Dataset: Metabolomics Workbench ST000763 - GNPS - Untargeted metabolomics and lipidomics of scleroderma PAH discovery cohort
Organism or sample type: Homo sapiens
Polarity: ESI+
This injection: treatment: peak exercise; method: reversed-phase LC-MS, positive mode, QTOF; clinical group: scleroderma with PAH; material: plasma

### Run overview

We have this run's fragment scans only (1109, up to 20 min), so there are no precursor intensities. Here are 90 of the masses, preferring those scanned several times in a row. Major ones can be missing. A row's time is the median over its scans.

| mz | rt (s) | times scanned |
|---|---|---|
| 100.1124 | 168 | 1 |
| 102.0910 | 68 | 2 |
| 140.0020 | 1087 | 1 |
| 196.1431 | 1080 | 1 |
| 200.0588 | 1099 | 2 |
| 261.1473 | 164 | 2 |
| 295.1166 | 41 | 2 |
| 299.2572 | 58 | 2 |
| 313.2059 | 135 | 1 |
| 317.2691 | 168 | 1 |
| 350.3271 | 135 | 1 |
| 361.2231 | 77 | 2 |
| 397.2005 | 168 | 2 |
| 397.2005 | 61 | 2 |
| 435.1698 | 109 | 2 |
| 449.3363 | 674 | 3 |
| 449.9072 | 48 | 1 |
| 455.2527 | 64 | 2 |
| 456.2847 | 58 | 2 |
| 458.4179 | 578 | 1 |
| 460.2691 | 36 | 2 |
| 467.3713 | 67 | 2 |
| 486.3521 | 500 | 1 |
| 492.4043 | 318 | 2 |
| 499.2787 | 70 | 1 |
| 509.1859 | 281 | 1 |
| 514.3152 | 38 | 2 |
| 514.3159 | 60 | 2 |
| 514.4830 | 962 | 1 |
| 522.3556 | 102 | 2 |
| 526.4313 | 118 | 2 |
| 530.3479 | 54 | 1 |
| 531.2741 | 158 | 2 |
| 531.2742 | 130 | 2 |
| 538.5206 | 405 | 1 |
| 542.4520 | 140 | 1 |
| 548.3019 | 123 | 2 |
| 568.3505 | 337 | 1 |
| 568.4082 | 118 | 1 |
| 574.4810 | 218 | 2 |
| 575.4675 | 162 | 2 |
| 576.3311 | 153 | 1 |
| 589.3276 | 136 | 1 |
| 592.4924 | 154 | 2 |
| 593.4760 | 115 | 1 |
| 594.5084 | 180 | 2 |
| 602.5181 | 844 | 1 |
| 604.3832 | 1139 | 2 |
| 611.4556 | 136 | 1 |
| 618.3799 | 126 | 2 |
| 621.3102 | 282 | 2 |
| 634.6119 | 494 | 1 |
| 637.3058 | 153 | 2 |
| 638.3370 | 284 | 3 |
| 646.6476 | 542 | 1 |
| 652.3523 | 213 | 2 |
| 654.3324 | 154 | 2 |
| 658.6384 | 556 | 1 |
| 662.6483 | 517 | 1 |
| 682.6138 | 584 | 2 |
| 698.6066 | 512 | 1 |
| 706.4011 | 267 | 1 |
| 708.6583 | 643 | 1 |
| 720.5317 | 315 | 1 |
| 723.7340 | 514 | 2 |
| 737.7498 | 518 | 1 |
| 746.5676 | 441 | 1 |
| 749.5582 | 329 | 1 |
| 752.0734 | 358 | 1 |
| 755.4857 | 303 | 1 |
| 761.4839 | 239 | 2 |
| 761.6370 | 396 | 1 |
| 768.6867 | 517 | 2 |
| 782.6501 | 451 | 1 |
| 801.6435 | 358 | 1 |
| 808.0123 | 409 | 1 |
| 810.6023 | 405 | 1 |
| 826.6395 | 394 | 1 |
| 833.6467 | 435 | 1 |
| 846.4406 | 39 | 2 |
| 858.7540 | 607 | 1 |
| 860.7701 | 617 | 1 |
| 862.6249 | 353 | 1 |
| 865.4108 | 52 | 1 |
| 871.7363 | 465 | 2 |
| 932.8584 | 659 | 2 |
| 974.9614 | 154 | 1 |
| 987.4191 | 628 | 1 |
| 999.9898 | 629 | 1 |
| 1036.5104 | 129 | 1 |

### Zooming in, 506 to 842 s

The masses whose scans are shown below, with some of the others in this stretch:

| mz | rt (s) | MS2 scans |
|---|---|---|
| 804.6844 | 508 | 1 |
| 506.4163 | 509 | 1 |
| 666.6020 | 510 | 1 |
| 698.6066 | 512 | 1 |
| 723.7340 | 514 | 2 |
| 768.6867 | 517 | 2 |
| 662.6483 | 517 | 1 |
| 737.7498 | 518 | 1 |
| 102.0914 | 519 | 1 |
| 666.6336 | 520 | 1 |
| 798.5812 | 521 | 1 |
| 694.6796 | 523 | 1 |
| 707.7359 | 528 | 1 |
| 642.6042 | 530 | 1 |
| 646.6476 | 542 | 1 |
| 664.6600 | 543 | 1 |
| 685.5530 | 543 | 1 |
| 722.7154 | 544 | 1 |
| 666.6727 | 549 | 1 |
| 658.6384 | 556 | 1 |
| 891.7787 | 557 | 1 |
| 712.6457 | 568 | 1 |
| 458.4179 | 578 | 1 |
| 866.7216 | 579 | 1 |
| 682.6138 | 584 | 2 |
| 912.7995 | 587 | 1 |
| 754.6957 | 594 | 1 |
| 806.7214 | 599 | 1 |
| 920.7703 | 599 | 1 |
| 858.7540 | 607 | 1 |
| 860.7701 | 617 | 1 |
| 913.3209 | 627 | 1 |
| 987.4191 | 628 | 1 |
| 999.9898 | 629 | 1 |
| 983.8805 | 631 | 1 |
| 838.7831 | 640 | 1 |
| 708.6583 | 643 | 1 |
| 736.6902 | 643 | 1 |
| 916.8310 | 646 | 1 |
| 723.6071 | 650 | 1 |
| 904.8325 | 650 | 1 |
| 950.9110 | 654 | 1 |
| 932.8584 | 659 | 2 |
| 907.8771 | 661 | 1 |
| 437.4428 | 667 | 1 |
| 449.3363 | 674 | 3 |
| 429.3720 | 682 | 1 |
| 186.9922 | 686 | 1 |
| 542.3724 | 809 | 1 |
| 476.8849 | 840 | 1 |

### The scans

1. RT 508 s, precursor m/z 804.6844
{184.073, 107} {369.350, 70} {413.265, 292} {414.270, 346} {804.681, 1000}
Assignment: Ion formula probably C46H95NO7P+. This scan alone may not settle the call.

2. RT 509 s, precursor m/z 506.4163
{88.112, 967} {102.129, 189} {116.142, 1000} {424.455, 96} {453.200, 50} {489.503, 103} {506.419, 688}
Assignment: Fragments with one fitting formula: 102.129 C6H16N+, 88.112 C5H14N+.

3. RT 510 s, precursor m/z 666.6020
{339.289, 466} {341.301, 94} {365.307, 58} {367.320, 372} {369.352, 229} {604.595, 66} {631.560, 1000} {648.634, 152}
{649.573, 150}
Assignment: Ion formula probably C41H80NO5+. This scan alone may not settle the call.

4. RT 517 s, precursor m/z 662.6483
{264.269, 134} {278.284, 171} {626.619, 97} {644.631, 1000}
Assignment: Tentatively the lipid Cer 43:2;O2 (C43H83NO3, [M+H]+).

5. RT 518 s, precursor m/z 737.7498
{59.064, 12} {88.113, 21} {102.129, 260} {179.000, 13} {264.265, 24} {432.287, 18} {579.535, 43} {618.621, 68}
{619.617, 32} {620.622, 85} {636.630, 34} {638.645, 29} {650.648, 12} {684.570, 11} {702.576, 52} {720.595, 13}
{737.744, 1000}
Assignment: Fragments with one fitting formula: 102.129 C6H16N+. Formula candidates: C47H97N2O3+, score 0.25.

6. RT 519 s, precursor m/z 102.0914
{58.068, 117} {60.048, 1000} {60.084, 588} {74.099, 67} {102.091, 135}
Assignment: Ion formula probably C5H12NO+.

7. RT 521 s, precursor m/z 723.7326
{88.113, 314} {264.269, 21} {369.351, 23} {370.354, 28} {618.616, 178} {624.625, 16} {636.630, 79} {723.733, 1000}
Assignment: Fragments with one fitting formula: 88.113 C5H14N+. Formula candidates: C46H95N2O3+, score 0.43.

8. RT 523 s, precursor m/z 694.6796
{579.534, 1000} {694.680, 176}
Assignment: Reads as inorganic or metal-containing ion.

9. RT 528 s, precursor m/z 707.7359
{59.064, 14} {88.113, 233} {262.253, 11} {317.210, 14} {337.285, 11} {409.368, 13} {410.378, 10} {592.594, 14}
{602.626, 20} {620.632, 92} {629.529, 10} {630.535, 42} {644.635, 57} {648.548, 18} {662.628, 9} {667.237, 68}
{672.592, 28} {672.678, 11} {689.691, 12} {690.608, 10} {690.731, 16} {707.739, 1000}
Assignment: Fragments with one fitting formula: 88.113 C5H14N+. Formula candidates: C46H95N2O2+, score 0.15.

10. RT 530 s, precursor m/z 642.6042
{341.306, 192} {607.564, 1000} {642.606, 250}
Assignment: Ion formula probably C39H80NO5+.

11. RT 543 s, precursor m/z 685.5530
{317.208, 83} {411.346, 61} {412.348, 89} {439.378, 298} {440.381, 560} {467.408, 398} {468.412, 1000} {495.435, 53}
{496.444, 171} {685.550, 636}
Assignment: Composition C45H74NaO3+; not identified further. This ion alone may not settle the call.

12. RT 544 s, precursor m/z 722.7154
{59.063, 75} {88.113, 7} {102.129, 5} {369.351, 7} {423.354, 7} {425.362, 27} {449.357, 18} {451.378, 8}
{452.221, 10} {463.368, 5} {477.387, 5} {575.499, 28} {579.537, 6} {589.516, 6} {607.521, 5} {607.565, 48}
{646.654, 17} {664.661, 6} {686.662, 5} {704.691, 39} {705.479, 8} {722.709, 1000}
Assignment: Fragments with one fitting formula: 102.129 C6H16N+, 88.113 C5H14N+.

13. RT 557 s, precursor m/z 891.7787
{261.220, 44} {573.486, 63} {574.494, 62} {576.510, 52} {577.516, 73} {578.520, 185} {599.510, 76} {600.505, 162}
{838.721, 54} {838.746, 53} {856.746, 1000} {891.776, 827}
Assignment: Precursor loses H2O + NH3 to 856.746. Ion formula probably C55H104NO7+. What was isolated is the M+1 isotope of that ion.

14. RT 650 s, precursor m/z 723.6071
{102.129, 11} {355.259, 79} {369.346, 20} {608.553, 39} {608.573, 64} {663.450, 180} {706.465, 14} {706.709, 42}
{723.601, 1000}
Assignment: Ion formula probably C49H80NaO2+. This ion alone may not settle the call.

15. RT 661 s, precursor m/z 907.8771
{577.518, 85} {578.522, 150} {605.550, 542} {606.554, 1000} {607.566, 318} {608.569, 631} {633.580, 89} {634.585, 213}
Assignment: Ion formula probably C57H115N2O5+. This ion alone may not settle the call.

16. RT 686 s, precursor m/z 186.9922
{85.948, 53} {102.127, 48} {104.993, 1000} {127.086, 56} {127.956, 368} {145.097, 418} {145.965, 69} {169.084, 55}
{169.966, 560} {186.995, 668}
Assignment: Precursor loses NH3 to 169.966.

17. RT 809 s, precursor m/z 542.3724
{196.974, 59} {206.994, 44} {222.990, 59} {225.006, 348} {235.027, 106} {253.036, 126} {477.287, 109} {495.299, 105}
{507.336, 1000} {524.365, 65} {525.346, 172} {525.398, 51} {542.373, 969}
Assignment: Precursor loses NH3 to 525.346, H2O + NH3 to 507.336. Formula candidates: C26H56NO8S+, score 0.28.

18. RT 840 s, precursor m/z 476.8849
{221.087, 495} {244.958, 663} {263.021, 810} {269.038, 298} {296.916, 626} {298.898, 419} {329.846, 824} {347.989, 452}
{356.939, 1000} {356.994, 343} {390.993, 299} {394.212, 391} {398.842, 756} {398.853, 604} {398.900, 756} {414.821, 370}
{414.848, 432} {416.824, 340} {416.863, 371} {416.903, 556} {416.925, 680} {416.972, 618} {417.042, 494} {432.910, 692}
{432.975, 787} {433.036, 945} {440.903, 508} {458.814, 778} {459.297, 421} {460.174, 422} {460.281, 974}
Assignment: Reads as inorganic or metal-containing ion.

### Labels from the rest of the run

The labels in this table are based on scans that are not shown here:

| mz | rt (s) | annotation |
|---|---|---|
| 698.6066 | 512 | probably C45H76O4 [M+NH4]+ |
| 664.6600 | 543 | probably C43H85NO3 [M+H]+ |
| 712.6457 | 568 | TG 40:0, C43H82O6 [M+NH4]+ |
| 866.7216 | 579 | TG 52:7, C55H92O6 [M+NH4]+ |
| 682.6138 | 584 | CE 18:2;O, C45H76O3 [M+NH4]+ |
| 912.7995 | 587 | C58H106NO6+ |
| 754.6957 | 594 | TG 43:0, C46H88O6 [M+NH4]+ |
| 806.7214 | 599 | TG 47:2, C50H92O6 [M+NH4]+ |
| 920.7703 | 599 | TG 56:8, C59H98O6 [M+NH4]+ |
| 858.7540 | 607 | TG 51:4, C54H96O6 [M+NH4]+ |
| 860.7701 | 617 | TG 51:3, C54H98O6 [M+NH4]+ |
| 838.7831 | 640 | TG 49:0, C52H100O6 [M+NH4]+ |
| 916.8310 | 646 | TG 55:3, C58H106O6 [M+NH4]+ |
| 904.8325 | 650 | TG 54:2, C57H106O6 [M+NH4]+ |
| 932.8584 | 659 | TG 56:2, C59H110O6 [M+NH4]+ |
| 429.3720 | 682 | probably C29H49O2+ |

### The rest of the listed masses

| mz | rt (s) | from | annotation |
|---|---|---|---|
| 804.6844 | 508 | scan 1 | tentatively C46H95NO7P+ |
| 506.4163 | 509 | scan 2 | no label |
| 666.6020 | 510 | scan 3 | tentatively C41H80NO5+ |
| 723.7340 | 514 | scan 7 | no label |
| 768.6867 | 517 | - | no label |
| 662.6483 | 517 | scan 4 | tentatively Cer 43:2;O2, C43H83NO3 [M+H]+ |
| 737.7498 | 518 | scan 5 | no label |
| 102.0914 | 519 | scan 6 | tentatively C5H12NO+ |
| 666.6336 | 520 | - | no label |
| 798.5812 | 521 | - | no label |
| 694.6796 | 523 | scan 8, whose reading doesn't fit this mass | no label |
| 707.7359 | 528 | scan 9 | no label |
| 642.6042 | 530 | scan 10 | tentatively C39H80NO5+ |
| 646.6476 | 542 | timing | probably [M+H-H2O]+ of the molecule that gives 664.6600 (C43H85NO3) |
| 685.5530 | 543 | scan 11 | probably C45H74NaO3+ |
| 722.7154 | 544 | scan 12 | no label |
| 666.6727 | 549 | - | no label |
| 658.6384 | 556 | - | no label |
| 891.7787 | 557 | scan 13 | perhaps an isotope peak of C55H104NO7+ |
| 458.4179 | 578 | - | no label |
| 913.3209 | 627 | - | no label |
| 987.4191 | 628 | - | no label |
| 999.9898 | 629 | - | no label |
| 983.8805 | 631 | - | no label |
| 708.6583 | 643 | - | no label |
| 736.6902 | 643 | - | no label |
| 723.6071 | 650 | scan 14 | tentatively C49H80NaO2+ |
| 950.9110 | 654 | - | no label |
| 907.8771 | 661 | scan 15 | tentatively C57H115N2O5+ |
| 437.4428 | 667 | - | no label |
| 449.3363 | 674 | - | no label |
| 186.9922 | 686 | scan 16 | no label |
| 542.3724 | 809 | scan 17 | no label |
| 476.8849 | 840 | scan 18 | probably an inorganic or metal-containing ion |

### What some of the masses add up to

- At 543 s, 2 masses probably come from one molecule, C43H85NO3: 664.6600 [M+H]+ and 646.6476 [M+H-H2O]+.